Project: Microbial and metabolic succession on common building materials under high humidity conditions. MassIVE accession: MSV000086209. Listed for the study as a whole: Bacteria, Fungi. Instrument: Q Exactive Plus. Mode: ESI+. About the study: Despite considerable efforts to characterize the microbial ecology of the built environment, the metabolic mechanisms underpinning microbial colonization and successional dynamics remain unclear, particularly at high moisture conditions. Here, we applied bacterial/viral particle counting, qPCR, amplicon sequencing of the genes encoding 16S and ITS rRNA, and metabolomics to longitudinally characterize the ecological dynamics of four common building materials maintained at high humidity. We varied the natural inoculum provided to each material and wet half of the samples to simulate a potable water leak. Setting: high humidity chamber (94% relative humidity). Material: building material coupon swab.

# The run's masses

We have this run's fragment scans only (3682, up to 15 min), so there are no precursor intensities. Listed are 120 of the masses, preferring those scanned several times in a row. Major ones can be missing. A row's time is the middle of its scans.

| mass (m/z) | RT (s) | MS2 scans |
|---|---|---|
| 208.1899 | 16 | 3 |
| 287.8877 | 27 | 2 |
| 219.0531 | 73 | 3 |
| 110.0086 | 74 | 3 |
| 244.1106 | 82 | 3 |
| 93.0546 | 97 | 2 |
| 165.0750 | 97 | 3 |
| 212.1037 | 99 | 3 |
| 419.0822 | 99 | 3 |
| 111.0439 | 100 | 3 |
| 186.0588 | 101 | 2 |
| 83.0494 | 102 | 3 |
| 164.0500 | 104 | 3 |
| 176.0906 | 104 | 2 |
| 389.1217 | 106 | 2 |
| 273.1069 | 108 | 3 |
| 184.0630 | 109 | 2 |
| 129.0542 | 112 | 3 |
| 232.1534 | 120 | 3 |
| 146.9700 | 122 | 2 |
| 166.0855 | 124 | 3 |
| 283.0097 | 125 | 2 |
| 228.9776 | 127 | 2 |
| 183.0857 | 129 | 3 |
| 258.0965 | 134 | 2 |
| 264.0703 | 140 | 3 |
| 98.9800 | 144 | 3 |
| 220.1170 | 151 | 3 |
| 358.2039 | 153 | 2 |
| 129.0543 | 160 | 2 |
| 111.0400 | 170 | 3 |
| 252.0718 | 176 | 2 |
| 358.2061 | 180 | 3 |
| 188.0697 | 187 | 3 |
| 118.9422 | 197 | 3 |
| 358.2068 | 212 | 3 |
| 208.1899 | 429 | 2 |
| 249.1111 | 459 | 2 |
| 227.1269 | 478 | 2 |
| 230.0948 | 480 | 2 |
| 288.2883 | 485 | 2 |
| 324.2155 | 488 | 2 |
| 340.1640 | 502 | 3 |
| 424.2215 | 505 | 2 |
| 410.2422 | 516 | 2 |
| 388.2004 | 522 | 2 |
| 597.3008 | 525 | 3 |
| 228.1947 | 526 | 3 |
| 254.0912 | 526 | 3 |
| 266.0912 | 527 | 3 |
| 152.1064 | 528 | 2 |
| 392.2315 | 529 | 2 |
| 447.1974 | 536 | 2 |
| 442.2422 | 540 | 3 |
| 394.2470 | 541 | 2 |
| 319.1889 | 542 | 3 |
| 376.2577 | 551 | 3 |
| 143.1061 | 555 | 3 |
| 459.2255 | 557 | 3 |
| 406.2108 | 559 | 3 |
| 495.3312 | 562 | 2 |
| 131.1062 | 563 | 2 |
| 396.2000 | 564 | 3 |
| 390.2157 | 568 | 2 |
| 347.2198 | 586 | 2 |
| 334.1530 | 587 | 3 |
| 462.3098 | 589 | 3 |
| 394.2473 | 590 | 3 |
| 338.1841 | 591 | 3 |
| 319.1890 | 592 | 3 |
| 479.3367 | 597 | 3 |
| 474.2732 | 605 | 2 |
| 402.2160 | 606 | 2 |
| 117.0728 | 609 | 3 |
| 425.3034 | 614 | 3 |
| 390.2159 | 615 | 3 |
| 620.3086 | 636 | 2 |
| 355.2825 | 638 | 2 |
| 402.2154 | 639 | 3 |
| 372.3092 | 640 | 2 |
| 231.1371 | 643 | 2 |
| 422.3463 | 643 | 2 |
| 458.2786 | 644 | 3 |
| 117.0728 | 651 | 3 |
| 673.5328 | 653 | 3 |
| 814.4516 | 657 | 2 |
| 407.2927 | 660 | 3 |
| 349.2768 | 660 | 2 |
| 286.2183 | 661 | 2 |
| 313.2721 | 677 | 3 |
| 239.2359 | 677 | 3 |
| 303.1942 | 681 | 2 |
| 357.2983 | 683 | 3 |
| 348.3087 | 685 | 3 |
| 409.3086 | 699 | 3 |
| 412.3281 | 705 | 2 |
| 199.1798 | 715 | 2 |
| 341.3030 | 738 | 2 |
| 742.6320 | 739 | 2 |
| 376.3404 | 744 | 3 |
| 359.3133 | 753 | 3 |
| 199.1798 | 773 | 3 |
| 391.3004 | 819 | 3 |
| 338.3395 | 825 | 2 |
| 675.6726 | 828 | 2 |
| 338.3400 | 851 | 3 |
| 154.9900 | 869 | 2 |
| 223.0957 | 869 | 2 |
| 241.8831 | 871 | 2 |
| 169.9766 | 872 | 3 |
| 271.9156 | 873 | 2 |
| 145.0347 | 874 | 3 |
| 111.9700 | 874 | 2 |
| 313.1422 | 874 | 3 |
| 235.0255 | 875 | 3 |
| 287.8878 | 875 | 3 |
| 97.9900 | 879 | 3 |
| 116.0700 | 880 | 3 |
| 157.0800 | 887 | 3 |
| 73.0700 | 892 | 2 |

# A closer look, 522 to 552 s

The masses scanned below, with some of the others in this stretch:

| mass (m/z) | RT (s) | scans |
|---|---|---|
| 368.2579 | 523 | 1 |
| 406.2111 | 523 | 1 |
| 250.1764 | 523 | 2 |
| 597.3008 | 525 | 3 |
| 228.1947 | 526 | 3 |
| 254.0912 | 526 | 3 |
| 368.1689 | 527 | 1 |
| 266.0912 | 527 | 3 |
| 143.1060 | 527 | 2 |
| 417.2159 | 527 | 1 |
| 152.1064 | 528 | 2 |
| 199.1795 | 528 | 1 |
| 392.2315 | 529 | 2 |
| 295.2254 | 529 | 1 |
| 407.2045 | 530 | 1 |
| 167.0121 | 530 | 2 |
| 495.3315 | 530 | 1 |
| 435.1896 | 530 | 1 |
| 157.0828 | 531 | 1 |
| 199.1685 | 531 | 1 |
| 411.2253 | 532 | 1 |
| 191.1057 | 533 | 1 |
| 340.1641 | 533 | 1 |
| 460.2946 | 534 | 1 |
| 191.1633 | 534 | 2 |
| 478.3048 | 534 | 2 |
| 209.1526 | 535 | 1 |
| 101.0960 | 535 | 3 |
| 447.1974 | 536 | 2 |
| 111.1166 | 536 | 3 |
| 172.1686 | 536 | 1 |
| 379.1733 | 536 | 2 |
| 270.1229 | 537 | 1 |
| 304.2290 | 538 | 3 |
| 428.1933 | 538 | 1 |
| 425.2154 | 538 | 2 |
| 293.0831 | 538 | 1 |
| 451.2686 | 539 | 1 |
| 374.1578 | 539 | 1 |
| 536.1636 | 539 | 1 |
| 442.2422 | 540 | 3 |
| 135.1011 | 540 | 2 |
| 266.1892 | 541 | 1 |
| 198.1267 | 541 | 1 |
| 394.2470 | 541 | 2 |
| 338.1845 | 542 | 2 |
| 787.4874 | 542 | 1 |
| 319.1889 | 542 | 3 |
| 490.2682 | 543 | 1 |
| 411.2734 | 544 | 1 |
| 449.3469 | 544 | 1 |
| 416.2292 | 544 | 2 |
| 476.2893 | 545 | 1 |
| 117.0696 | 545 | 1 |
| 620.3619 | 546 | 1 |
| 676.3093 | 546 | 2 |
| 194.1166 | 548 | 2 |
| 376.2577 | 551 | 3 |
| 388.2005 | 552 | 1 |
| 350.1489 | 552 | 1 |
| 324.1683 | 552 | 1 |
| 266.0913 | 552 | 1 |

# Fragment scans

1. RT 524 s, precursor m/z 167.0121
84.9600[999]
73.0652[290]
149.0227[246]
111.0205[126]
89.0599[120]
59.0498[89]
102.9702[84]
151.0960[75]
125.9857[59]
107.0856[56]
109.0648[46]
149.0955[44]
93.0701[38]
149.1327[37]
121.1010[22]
No annotation.

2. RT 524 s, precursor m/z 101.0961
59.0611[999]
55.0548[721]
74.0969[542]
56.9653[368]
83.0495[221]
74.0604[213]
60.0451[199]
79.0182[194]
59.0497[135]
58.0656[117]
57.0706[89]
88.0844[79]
Ion C6H13O+, likely [M+H]+ of C6H12O; structure open. Much of the strong signal is not assigned to this ion.

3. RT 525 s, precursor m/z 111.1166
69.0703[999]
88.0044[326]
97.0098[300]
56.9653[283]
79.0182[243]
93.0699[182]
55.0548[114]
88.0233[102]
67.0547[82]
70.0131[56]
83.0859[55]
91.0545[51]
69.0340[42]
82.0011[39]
The ion is C8H15+. This scan alone may not settle the call.

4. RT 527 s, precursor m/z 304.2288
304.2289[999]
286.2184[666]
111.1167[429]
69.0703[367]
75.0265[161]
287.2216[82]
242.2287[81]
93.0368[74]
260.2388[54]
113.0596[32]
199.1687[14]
Mass differences fit H2O to 286.2184. Low-mass fragments fit 111.1167 C8H15+, 69.0703 C5H9+.

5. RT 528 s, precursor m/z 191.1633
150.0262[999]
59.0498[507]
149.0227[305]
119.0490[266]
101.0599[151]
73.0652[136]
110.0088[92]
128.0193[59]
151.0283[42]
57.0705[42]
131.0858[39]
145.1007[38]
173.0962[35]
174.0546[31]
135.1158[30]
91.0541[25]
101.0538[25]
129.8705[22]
Best ion formula, uncertain: C10H23O3+. Much of the strong signal is not assigned to this ion.

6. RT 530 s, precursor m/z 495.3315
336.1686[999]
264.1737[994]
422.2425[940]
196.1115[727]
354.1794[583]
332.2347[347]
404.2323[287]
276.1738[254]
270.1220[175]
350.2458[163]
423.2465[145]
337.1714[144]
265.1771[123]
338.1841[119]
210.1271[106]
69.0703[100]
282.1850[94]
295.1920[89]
Ion C29H43N4O3+, likely [M+NH4]+ of C29H39N3O3; structure open. Estimated probability 0.99.

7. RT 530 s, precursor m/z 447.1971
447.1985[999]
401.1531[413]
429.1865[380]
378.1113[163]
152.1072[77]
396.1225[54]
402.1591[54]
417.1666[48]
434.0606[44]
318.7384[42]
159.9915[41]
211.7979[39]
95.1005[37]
Best ion formula, uncertain: C22H32NaO8+.

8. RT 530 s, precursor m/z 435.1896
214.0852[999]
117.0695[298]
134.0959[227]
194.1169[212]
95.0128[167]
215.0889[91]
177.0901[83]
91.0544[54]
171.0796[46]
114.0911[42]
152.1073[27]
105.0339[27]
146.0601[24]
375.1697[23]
The ion is C25H27N2O5+. Estimated probability 1.00.

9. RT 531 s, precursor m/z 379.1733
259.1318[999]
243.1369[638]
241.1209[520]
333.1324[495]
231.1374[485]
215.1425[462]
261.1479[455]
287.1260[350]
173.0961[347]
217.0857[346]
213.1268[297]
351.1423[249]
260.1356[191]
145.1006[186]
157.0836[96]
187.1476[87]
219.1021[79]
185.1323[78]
Ion C20H27O7+, likely [M+H]+ of C20H26O7; structure open. Estimated probability 0.97.

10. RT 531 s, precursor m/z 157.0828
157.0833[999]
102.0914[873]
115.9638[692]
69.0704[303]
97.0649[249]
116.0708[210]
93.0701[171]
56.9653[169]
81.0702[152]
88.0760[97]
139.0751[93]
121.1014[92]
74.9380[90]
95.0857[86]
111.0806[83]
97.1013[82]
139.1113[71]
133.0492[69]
Best ion formula, uncertain: C6H14NaO3+. Much of the strong signal is not assigned to this ion.

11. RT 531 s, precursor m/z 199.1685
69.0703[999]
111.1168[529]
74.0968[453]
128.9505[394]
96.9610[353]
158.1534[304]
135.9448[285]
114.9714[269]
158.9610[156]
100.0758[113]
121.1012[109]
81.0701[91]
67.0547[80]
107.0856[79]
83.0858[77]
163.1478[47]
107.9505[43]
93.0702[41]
Ion C12H23O2+, likely [M+H]+ of C12H22O2; structure open. Much of the strong signal is not assigned to this ion.

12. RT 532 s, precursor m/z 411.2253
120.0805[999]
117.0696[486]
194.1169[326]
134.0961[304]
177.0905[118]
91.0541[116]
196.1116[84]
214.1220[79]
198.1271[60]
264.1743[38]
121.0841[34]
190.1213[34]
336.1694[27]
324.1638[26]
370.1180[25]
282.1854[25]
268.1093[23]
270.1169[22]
Best ion formula, uncertain: C24H31N2O4+. Another ion of the same compound would help confirm this. Estimated probability 0.51.

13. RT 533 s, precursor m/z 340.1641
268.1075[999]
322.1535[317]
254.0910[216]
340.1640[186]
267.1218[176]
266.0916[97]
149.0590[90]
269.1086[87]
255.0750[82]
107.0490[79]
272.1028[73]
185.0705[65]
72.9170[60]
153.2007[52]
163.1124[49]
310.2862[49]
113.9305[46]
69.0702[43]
Best ion formula, uncertain: C19H22N3O3+. Estimated probability 0.83.

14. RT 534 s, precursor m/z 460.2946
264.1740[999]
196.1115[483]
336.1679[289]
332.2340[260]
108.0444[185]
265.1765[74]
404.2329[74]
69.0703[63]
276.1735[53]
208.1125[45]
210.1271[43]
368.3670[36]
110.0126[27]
Appears at about the same time as scan 6, and together they fit one molecule, C29H39N3O3, as [M+NH4]+ there and [M+H-H2O]+ here. That would make the ion C29H38N3O2+.

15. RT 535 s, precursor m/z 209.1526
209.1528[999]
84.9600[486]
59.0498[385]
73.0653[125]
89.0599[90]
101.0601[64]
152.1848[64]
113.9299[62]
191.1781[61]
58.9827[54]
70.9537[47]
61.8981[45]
The ion is C13H21O2+.

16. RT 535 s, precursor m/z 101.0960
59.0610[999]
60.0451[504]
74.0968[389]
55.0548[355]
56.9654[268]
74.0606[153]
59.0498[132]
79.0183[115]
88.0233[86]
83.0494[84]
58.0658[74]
Ion C6H13O+, likely [M+H]+ of C6H12O; structure open. Much of the strong signal is not assigned to this ion.

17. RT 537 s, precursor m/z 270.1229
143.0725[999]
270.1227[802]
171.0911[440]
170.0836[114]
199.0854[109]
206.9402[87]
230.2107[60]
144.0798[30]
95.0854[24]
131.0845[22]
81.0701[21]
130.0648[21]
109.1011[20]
Ion C15H16N3O2+, likely [M+H]+ of C15H15N3O2; structure open. Estimated probability 0.96.
Possible structures for C15H15N3O2 [M+H]+ (probability): CC1NC(=O)C2Cc3c([nH]c4ccccc34)CN2C1=O 0.25; none of these 0.75

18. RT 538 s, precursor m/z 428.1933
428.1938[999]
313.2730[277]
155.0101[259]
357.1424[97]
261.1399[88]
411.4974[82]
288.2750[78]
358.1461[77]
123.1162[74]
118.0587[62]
The ion is C24H27N3NaO3+. Another ion of the same compound would help confirm this.

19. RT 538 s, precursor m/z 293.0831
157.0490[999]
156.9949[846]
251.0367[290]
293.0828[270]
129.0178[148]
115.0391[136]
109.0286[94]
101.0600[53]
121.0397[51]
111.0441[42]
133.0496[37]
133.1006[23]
The ion is C15H17O4S+. Estimated probability 0.91. Likely class: Benzene and substituted derivatives.

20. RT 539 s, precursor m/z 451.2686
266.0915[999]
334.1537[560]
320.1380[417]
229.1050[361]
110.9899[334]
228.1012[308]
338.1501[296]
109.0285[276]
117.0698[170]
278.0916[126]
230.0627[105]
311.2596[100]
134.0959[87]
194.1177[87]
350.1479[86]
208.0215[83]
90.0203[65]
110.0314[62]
Best ion formula, uncertain: C26H35N4O3+. Estimated probability 0.56.

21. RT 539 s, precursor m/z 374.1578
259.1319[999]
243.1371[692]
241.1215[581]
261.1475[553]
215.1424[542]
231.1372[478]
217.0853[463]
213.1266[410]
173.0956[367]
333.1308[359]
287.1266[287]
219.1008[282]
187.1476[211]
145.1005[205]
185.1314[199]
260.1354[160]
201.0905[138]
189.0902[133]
Best ion formula, uncertain: C20H24NO6+. Estimated probability 0.86.

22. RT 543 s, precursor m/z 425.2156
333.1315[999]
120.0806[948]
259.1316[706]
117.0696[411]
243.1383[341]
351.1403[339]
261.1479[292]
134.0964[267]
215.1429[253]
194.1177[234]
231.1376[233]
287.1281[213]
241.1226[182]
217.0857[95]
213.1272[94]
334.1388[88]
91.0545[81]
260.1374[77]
Low-mass fragments fit 134.0964 C9H12N+, 120.0806 C8H10N+, 117.0696 C9H9+, 91.0545 C7H7+. Often a marker: 120.0806 (phenylalanine immonium); isomers are possible.

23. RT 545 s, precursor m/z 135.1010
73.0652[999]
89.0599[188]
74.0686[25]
Likely 2-(2-Ethoxyethoxy)ethanol, CCOCCOCCO (C6H14O3, [M+H]+). Estimated probability 0.80.
Possible structures for C6H14O3 [M+H]+ (probability): 2-(2-Ethoxyethoxy)ethanol, CCOCCOCCO 0.80; none of these 0.20

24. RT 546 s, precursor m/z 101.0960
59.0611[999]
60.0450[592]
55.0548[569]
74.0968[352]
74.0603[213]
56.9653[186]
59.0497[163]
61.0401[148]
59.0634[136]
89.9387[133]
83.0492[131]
Ion C6H13O+, likely [M+H]+ of C6H12O; structure open. Much of the strong signal is not assigned to this ion.

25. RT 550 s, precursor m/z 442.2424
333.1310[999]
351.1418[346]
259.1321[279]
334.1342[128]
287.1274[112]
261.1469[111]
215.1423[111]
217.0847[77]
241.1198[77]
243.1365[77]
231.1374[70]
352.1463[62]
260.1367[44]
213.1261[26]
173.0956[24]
Ion C22H36NO8+, likely [M+NH4]+ of C22H32O8; structure open. Much of the strong signal is not assigned to this ion.

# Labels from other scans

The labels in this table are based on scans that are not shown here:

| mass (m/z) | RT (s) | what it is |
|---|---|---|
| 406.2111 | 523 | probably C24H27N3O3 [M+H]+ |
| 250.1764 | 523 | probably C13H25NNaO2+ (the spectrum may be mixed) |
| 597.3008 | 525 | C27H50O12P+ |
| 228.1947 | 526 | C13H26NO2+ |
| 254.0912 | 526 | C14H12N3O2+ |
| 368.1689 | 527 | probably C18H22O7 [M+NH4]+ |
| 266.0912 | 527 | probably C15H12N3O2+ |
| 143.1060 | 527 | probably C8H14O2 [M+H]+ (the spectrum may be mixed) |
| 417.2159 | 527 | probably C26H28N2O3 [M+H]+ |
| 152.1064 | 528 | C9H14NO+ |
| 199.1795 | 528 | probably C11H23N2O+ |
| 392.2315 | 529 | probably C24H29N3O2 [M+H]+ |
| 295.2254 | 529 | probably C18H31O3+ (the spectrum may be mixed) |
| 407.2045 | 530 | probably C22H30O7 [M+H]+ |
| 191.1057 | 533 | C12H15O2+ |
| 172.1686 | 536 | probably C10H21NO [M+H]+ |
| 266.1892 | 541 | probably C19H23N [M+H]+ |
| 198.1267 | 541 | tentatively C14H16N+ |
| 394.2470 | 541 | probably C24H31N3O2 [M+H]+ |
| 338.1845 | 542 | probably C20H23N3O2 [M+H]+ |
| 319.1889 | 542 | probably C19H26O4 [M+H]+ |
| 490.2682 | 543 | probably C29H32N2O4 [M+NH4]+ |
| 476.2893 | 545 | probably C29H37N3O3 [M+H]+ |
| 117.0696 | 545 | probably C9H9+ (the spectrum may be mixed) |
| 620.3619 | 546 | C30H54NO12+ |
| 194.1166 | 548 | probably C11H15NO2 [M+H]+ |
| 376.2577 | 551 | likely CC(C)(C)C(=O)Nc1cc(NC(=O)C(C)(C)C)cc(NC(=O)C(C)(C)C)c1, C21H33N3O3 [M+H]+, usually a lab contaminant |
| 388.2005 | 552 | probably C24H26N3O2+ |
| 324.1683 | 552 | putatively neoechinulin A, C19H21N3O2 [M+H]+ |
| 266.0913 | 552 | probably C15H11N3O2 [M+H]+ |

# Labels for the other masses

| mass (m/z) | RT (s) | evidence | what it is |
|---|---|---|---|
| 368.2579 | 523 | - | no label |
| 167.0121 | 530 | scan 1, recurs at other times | no label (perhaps background, or a peak's tail) |
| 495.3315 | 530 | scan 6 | probably C29H39N3O3 [M+NH4]+ |
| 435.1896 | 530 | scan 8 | C25H27N2O5+ |
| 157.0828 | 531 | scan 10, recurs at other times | tentatively C6H14NaO3+ (the spectrum may be mixed) (perhaps background, or a peak's tail) |
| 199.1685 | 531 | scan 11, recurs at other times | probably C12H22O2 [M+H]+ (the spectrum may be mixed) (perhaps background, or a peak's tail) |
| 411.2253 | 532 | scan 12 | tentatively C24H31N2O4+ |
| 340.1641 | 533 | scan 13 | tentatively C19H22N3O3+ |
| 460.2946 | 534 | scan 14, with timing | probably [M+H-H2O]+ of the molecule that gives 495.3315 (C29H39N3O3) |
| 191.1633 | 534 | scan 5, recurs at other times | tentatively C10H23O3+ (the spectrum may be mixed) (perhaps background, or a peak's tail) |
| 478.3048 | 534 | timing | probably [M+H]+ of the molecule that gives 495.3315 (C29H39N3O3) |
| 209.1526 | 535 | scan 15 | probably C13H21O2+ |
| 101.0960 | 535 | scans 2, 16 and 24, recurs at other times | probably C6H12O [M+H]+ (the spectrum may be mixed) (perhaps background, or a peak's tail) |
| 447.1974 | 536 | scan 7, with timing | probably [M+Na]+ of the molecule that gives 442.2422 (C22H32O8) |
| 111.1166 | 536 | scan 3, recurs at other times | probably C8H15+ (perhaps background, or a peak's tail) |
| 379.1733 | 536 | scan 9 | probably C20H26O7 [M+H]+ |
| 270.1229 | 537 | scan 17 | probably C15H15N3O2 [M+H]+ |
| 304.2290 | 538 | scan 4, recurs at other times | no label (perhaps background, or a peak's tail) |
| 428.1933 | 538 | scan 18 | probably C24H27N3NaO3+ |
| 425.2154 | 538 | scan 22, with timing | probably [M+H]+ of the molecule that gives 442.2422 (C22H32O8) |
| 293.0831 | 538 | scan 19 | C15H17O4S+ |
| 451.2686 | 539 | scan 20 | tentatively C26H35N4O3+ |
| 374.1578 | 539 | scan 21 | tentatively C20H24NO6+ |
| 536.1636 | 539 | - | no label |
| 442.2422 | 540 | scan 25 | probably C22H32O8 [M+NH4]+ (the spectrum may be mixed) |
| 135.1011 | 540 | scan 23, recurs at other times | likely 2-(2-Ethoxyethoxy)ethanol, C6H14O3 [M+H]+, usually a lab contaminant (perhaps background, or a peak's tail) |
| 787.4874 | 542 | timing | probably [2M+H]+ of the molecule that gives 394.2470 (C24H31N3O2) |
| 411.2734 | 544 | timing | probably [M+NH4]+ of the molecule that gives 394.2470 (C24H31N3O2) |
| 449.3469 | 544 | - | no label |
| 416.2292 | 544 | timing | probably [M+Na]+ of the molecule that gives 394.2470 (C24H31N3O2) |
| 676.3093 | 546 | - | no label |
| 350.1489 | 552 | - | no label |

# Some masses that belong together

- At 530 s, 3 masses probably come from one molecule, C29H39N3O3: 495.3315 [M+NH4]+, 478.3048 [M+H]+ and 460.2946 [M+H-H2O]+.
- At 540 s, 3 masses probably come from one molecule, C22H32O8: 442.2422 [M+NH4]+, 425.2154 [M+H]+ and 447.1974 [M+Na]+.
- At 541 s, 4 masses probably come from one molecule, C24H31N3O2: 394.2470 [M+H]+, 416.2292 [M+Na]+, 411.2734 [M+NH4]+ and 787.4874 [2M+H]+.